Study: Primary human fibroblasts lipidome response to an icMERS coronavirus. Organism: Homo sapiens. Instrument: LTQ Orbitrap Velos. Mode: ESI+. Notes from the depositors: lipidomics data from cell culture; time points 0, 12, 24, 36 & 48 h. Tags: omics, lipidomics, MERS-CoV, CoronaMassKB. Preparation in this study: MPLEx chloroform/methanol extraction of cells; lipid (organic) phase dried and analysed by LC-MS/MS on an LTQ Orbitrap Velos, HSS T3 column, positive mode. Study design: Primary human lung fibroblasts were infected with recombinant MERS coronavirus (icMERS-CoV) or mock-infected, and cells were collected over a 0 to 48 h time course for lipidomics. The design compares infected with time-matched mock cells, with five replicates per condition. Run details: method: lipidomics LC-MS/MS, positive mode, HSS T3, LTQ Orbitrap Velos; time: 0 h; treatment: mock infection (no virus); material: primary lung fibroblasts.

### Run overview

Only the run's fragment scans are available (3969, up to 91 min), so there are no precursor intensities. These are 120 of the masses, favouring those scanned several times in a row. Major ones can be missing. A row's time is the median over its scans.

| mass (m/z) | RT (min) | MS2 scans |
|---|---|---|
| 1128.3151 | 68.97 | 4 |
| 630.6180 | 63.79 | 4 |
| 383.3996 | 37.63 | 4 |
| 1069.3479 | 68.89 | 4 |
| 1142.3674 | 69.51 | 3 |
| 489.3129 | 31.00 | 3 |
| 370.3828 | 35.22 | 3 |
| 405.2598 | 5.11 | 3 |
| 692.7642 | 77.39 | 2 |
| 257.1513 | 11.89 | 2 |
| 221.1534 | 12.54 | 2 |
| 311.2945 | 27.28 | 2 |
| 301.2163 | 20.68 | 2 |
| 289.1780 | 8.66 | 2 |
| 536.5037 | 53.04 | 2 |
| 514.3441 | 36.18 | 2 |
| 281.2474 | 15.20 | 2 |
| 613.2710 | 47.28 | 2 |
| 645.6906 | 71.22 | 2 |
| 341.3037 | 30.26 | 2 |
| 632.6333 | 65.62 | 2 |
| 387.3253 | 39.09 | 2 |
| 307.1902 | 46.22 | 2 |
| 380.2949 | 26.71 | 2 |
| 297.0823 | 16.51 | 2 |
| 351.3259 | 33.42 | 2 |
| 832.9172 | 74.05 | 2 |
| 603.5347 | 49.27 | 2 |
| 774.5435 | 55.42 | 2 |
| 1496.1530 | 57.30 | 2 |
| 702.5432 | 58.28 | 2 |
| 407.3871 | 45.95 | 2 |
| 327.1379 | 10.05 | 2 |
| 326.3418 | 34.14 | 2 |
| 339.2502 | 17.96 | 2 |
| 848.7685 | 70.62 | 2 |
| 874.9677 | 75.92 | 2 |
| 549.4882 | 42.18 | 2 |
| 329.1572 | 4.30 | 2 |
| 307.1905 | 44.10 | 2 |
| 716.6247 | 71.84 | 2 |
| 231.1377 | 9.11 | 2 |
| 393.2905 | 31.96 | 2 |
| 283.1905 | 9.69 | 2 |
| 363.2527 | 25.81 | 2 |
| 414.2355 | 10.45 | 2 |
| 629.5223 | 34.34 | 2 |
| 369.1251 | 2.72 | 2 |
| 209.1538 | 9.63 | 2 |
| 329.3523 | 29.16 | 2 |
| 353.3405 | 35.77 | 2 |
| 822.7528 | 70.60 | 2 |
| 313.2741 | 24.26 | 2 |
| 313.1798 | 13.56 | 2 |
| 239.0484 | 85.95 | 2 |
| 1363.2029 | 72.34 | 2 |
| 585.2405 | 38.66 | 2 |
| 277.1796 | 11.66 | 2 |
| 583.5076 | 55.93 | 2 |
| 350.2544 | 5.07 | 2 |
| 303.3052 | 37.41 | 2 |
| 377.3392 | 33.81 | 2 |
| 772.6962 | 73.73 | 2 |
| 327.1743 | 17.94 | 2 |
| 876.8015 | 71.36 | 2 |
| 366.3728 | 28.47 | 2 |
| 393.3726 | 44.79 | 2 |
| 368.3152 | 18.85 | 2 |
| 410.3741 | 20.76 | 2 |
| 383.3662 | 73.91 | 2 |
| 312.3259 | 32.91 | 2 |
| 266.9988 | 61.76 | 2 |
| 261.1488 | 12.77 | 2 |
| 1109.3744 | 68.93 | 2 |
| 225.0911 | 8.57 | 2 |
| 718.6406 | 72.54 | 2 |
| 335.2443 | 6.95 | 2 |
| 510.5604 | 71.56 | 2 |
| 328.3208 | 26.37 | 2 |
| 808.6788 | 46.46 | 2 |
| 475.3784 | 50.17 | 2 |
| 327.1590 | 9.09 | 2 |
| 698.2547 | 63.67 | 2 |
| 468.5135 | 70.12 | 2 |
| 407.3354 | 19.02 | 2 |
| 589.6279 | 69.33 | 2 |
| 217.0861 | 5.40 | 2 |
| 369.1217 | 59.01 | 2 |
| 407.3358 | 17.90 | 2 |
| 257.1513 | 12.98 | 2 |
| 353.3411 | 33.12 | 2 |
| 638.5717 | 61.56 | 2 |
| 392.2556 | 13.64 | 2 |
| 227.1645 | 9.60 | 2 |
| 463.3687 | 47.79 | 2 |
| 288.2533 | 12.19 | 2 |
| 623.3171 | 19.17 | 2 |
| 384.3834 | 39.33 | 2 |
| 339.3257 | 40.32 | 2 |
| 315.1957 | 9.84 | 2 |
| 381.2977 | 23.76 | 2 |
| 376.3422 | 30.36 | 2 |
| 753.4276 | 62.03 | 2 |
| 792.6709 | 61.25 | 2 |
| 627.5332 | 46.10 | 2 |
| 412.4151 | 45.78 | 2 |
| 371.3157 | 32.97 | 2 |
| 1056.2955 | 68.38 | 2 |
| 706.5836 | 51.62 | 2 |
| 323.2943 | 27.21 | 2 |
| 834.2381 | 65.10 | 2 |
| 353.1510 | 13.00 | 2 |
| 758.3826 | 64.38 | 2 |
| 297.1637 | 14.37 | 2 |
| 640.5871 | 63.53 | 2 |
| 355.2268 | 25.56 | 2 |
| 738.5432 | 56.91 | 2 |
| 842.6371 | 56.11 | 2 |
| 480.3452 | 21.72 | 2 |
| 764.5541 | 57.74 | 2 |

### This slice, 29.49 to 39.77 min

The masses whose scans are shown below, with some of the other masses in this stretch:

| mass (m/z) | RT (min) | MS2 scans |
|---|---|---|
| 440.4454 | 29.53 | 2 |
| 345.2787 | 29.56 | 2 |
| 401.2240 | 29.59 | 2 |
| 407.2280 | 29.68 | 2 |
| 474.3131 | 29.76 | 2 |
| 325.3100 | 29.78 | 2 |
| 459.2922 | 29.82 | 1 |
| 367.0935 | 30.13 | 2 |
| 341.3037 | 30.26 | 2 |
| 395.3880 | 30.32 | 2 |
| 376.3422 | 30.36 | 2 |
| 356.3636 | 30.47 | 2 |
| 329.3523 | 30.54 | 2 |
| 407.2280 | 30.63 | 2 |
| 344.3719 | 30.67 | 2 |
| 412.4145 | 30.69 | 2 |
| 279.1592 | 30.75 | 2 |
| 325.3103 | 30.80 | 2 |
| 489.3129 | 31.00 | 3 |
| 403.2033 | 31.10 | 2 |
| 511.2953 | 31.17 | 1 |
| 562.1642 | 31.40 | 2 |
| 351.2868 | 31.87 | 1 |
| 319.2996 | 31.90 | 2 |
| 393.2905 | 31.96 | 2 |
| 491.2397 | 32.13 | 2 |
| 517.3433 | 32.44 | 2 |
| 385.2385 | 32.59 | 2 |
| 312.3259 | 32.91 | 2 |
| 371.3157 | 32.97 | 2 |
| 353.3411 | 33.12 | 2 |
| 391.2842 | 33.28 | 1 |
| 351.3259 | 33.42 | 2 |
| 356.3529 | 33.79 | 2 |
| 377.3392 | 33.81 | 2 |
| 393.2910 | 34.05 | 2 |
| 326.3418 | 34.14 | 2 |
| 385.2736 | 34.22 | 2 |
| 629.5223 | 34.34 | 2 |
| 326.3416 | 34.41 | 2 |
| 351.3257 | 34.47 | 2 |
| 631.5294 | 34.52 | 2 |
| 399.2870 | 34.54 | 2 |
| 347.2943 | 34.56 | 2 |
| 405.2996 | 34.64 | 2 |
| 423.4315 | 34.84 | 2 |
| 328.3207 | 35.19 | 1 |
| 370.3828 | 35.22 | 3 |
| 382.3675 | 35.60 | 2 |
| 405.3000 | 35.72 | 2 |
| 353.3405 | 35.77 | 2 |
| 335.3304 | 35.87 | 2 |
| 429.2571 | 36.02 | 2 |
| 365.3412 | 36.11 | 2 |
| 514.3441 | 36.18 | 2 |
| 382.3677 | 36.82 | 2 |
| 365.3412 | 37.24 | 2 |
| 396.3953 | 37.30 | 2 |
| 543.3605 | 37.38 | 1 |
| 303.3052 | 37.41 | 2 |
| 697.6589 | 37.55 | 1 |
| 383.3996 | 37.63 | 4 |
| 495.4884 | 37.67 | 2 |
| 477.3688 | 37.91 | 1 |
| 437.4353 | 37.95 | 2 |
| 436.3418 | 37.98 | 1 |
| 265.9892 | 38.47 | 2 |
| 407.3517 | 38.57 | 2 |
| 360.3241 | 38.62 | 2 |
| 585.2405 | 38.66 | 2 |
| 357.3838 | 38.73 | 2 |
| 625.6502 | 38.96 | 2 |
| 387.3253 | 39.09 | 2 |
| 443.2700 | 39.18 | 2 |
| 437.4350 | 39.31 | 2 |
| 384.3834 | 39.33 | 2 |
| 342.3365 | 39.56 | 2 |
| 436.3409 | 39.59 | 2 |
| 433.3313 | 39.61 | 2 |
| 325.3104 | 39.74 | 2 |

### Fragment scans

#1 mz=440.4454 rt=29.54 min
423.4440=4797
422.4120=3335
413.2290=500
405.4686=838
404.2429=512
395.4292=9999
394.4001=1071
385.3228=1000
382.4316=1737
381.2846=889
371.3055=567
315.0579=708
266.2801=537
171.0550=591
Best ion formula, uncertain: C28H58NO2+. A better scan would help confirm this. Much of the strong signal is not assigned to this ion.

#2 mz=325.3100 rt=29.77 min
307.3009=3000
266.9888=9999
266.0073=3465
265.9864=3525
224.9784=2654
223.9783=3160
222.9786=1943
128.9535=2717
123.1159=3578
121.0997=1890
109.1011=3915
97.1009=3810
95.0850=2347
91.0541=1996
Composition C21H41O2+; not identified further. A better scan would help confirm this.

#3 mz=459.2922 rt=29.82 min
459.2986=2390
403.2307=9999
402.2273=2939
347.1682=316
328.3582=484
Mass differences fit C4H8 to 403.2307. Tentative formulas, best first: C28H43O3S+ 0.08. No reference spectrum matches.

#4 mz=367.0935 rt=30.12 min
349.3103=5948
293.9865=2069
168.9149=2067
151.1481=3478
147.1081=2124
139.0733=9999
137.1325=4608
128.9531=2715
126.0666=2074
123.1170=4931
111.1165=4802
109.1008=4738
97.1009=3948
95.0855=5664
Fragments with one fitting formula: 151.1481 C11H19+, 137.1325 C10H17+, 123.1170 C9H15+, 111.1165 C8H15+, 109.1008 C8H13+, 97.1009 C7H13+, 95.0855 C7H11+. No confident formula. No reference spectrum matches.

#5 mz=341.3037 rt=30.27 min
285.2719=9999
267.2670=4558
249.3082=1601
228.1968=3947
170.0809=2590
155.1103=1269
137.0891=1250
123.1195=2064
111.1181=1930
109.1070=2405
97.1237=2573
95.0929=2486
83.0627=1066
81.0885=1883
Best ion formula, uncertain: C21H41O3+. A better scan would help confirm this. Much of the strong signal is not assigned to this ion.

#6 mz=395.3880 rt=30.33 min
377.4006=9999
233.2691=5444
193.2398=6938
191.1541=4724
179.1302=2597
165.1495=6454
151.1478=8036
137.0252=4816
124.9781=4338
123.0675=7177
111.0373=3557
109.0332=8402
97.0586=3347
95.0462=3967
Composition C26H51O2+; not identified further. A better scan would help confirm this. Much of the strong signal is not assigned to this ion.

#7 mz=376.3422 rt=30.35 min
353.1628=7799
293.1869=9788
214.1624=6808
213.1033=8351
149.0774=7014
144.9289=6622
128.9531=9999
Best ion formula, uncertain: C21H46NO4+.

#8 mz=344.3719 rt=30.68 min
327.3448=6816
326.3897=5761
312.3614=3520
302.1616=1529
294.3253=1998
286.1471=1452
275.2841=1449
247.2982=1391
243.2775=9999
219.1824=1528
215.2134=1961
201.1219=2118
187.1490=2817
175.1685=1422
Mass differences fit NH3 to 327.3448. No confident formula. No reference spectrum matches.

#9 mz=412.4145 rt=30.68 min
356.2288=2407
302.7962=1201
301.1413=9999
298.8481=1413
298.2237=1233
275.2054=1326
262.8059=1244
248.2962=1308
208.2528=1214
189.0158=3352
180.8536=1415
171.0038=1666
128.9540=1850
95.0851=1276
Best ion formula, uncertain: C26H54NO2+. A better scan would help confirm this. Much of the strong signal is not assigned to this ion.

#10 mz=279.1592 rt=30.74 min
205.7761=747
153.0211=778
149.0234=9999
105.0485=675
C16H23O4+; most likely C16H22O4 as [M+H]+. No structure assigned. (p = 0.78). Likely class: Benzene and substituted derivatives.
Peak formulas, by exact mass:
  149.0234 C8H5O3+ (loss of C8H18O)

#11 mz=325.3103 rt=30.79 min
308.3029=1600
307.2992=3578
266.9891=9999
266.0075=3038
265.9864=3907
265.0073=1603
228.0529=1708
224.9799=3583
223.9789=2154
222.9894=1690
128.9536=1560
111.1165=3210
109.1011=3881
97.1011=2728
Composition C21H41O2+; not identified further. A better scan would help confirm this.

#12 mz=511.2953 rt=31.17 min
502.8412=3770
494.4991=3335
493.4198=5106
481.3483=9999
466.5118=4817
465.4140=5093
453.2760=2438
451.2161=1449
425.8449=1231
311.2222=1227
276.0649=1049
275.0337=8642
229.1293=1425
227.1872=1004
Composition C29H45NaO4P+; not identified further. Another ion of the same compound would help confirm this. Much of the strong signal is not assigned to this ion.

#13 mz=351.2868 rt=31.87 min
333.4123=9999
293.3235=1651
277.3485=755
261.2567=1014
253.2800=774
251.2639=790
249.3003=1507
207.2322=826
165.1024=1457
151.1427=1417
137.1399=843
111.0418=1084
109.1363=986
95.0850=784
Fragments with one fitting formula: 95.0850 C7H11+. No confident formula. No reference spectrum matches.

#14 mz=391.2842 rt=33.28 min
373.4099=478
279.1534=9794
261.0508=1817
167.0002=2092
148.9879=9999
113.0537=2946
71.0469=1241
Best ion formula, uncertain: C24H39O4+. Much of the strong signal is not assigned to this ion.

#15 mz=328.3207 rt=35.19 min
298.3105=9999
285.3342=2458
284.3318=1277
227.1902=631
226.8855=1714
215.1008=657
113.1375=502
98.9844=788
Composition C20H42NO2+; not identified further. (p = 0.99).
Peak formulas, by exact mass:
  284.3318 C19H42N+ (loss of CO2)
  298.3105 C19H40NO+ (loss of CH2O)

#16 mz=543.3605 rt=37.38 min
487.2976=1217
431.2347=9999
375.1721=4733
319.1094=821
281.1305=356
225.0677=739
C33H52O4P+; most likely C33H51O4P as [M+H]+. No structure assigned. (p = 0.89).
Peak formulas, by exact mass:
  225.0677 C11H14O3P+
  319.1094 C17H20O4P+
  375.1721 C21H28O4P+ (loss of C12H24)
  431.2347 C25H36O4P+ (loss of C8H16)
  487.2976 C29H44O4P+ (loss of C4H8)
Ranked candidates for C33H51O4P [M+H]+:
  CCC(C)OP1(=O)Oc2c(cc(C(C)(C)C)cc2C(C)(C)C)Cc2cc(C(C)(C)C)cc(C(C)(C)C)c2O1 0.11
  other 0.89

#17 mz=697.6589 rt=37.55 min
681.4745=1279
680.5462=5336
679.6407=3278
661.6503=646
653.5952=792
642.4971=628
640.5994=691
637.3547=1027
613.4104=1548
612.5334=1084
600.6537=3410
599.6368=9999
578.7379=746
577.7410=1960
Reads as inorganic or metal-containing ion. (p = 0.65)

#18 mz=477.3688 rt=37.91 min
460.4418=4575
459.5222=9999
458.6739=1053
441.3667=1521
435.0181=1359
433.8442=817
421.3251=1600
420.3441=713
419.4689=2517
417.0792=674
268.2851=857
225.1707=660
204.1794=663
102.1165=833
Best ion formula, uncertain: C28H49N2O4+. Another ion of the same compound would help confirm this. Much of the strong signal is not assigned to this ion.

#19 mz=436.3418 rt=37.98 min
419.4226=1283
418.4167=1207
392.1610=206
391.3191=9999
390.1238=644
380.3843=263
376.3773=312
Composition C26H46NO4+; not identified further. (p = 0.92).
Peak formulas, by exact mass:
  391.3191 C25H43O3+ (loss of CH3NO)

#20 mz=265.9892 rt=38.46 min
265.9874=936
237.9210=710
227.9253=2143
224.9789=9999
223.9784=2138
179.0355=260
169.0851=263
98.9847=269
Reads as inorganic or metal-containing ion. (p = 0.80)

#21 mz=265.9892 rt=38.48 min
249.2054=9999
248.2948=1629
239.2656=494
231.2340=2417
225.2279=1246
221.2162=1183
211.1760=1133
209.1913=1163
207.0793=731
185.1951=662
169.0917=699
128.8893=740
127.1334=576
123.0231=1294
Reads as inorganic or metal-containing ion. A better scan would help confirm this. (p = 0.78)

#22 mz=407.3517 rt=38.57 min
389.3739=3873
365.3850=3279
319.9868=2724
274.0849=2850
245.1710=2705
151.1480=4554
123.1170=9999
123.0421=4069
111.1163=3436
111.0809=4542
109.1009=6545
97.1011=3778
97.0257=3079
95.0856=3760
Best ion formula, uncertain: C26H47O3+. (p = 0.85).
Peak formulas, by exact mass:
  95.0856 C7H11+
  97.1011 C7H13+
  109.1009 C8H13+
  111.0809 C7H11O+
  111.1163 C8H15+
  123.1170 C9H15+
  151.1480 C11H19+
Ranked candidates for C26H46O3 [M+H]+:
  3-[(E)-docos-10-enyl]oxolane-2,5-dione, CCCCCCCCCCCC=CCCCCCCCCCC1CC(=O)OC1=O 0.24
  3-[(E)-docos-1-enyl]oxolane-2,5-dione, CCCCCCCCCCCCCCCCCCCCC=CC1CC(=O)OC1=O 0.15
  3-[(E)-docos-5-enyl]oxolane-2,5-dione, CCCCCCCCCCCCCCCCC=CCCCCC1CC(=O)OC1=O 0.04
  3-[(E)-docos-13-enyl]oxolane-2,5-dione, CCCCCCCCC=CCCCCCCCCCCCCC1CC(=O)OC1=O 0.04
  3-[(E)-docos-9-enyl]oxolane-2,5-dione, CCCCCCCCCCCCC=CCCCCCCCCC1CC(=O)OC1=O 0.03
  other 0.50

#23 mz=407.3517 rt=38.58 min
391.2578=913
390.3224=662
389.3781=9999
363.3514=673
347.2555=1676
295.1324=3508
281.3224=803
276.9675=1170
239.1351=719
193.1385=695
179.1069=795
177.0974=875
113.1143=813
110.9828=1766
Best ion formula, uncertain: C26H47O3+. A better scan would help confirm this. Much of the strong signal is not assigned to this ion.

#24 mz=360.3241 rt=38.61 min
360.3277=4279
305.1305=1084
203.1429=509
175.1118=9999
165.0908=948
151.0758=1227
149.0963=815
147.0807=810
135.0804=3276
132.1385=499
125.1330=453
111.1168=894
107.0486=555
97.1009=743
Best ion formula, uncertain: C24H42NO+. (p = 0.72).
Peak formulas, by exact mass:
  97.1009 C7H13+
  107.0486 C7H7O+
  111.1168 C8H15+
  125.1330 C9H17+
  132.1385 C7H18NO+
  135.0804 C9H11O+
  147.0807 C10H11O+
  149.0963 C10H13O+
  175.1118 C12H15O+ (loss of C12H27N)
  203.1429 C14H19O+ (loss of C10H23N)
  360.3277 C24H42NO+ precursor

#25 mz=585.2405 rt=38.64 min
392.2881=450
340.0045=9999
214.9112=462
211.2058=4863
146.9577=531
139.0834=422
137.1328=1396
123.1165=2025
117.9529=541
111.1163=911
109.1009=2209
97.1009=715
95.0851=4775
Fragments with one fitting formula: 137.1328 C10H17+, 123.1165 C9H15+, 111.1163 C8H15+, 109.1009 C8H13+, 97.1009 C7H13+, 95.0851 C7H11+. No confident formula. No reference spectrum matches.

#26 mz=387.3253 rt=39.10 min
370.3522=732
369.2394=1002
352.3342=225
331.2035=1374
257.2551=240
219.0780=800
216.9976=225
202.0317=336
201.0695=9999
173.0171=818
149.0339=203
Tentative formulas, best first: C26H43O2+ 0.09. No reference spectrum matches.

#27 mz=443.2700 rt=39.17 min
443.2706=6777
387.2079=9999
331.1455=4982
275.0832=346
Best ion formula, uncertain: C27H40O3P+. (p = 0.67). Likely class: Benzene and substituted derivatives.
Peak formulas, by exact mass:
  331.1455 C19H24O3P+ (loss of C8H16)
  387.2079 C23H32O3P+ (loss of C4H8)
  443.2706 C27H40O3P+ precursor

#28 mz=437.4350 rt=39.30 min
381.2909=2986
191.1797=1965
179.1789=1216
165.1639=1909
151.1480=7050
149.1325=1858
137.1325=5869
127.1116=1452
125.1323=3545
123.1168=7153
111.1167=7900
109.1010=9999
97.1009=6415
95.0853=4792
C29H57O2+; most likely C29H56O2 as [M+H]+. No structure assigned. (p = 0.86).
Peak formulas, by exact mass:
  95.0853 C7H11+
  97.1009 C7H13+
  109.1010 C8H13+
  111.1167 C8H15+
  123.1168 C9H15+
  125.1323 C9H17+
  127.1116 C8H15O+
  137.1325 C10H17+
  149.1325 C11H17+
  151.1480 C11H19+
  165.1639 C12H21+
  179.1789 C13H23+
  191.1797 C14H23+

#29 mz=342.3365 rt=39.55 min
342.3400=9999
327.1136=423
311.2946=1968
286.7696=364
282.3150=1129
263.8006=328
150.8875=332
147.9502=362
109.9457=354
Mass differences fit CH5N to 311.2946, C2H4O2 to 282.3150. Tentative formulas, best first: C21H44NO2+ 0.35. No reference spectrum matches.

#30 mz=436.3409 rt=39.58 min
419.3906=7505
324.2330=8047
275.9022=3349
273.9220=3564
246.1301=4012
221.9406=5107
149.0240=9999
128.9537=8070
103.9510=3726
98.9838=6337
Best ion formula, uncertain: C26H46NO4+. A better scan would help confirm this.

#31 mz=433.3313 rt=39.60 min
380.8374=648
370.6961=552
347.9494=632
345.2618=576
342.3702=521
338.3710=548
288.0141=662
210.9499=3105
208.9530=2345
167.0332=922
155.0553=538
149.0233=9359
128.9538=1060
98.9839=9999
Best ion formula, uncertain: C27H45O4+.

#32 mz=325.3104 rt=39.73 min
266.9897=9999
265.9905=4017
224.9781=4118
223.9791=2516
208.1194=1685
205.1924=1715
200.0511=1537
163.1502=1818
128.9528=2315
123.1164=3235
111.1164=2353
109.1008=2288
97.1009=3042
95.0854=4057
Best ion formula, uncertain: C21H41O2+. A better scan would help confirm this.

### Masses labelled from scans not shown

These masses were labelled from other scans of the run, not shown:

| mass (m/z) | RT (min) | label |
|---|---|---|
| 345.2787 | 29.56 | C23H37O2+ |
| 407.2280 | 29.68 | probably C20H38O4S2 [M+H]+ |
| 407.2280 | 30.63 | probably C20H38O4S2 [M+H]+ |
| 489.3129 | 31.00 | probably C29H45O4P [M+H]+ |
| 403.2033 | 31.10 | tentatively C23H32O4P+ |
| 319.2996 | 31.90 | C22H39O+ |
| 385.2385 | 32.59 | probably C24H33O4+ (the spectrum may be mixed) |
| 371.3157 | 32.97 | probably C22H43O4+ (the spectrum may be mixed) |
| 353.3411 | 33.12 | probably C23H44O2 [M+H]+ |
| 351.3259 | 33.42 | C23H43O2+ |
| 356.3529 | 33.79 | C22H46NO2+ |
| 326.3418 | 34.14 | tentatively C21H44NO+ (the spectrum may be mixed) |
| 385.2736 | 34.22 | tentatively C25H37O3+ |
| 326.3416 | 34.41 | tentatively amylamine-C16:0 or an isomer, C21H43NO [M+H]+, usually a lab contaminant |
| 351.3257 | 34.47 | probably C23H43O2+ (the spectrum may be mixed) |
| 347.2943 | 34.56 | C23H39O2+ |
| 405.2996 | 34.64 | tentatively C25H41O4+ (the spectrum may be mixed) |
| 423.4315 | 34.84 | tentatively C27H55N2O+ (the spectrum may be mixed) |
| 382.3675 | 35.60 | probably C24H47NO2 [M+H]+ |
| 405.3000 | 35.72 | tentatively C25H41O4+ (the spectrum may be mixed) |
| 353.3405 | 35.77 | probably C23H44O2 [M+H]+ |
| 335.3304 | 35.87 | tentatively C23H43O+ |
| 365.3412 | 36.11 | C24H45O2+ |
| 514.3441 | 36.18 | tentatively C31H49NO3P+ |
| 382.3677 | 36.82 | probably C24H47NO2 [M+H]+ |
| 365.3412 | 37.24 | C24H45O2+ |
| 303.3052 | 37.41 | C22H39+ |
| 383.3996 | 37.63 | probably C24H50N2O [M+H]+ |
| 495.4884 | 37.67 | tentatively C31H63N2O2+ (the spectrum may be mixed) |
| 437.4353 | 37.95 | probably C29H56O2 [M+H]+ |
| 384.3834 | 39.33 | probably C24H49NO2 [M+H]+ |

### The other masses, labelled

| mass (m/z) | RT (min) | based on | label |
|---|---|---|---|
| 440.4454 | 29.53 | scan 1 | tentatively C28H58NO2+ (the spectrum may be mixed) |
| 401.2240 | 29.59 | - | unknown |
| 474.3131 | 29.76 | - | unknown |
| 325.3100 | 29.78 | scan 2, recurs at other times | probably C21H41O2+ (perhaps background, or a peak's tail) |
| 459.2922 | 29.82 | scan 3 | unknown |
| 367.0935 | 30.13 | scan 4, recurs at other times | unknown (perhaps background, or a peak's tail) |
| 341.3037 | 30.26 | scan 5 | tentatively C21H41O3+ (the spectrum may be mixed) |
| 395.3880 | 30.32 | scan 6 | probably C26H51O2+ (the spectrum may be mixed) |
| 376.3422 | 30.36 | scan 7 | tentatively C21H46NO4+ |
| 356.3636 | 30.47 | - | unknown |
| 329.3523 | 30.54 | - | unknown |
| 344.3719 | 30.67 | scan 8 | unknown |
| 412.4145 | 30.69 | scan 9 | tentatively C26H54NO2+ (the spectrum may be mixed) |
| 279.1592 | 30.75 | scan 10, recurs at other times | probably C16H22O4 [M+H]+ (perhaps background, or a peak's tail) |
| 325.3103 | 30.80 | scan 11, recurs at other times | probably C21H41O2+ (perhaps background, or a peak's tail) |
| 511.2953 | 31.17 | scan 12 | probably C29H45NaO4P+ (the spectrum may be mixed) |
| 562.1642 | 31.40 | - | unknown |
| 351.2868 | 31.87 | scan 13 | unknown |
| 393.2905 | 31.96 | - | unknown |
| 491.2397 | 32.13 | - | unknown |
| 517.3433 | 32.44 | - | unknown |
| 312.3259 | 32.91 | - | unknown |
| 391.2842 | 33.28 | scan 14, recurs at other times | tentatively C24H39O4+ (the spectrum may be mixed) (perhaps background, or a peak's tail) |
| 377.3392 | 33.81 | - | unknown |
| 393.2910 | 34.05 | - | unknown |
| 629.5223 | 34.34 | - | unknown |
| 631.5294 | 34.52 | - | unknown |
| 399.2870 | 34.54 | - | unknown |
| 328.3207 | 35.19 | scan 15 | C20H42NO2+ |
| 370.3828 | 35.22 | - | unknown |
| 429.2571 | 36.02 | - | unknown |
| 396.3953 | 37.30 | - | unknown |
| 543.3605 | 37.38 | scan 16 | probably C33H51O4P [M+H]+ |
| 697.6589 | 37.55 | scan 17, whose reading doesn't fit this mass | unknown |
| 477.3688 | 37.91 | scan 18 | tentatively C28H49N2O4+ (the spectrum may be mixed) |
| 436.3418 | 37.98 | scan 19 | C26H46NO4+ |
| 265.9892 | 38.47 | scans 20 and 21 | probably an inorganic or metal-containing ion |
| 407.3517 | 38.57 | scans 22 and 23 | tentatively C26H47O3+ |
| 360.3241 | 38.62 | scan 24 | tentatively C24H42NO+ |
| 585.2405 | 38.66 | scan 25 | unknown |
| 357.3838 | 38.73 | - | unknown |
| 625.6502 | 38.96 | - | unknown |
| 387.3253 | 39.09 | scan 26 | unknown |
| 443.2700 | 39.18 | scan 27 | tentatively C27H40O3P+ |
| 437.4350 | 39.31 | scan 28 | probably C29H56O2 [M+H]+ |
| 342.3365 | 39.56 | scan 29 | unknown |
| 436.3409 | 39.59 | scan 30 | tentatively C26H46NO4+ |
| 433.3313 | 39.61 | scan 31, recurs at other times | tentatively C27H45O4+ (perhaps background, or a peak's tail) |
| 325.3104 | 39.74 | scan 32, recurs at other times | tentatively C21H41O2+ (perhaps background, or a peak's tail) |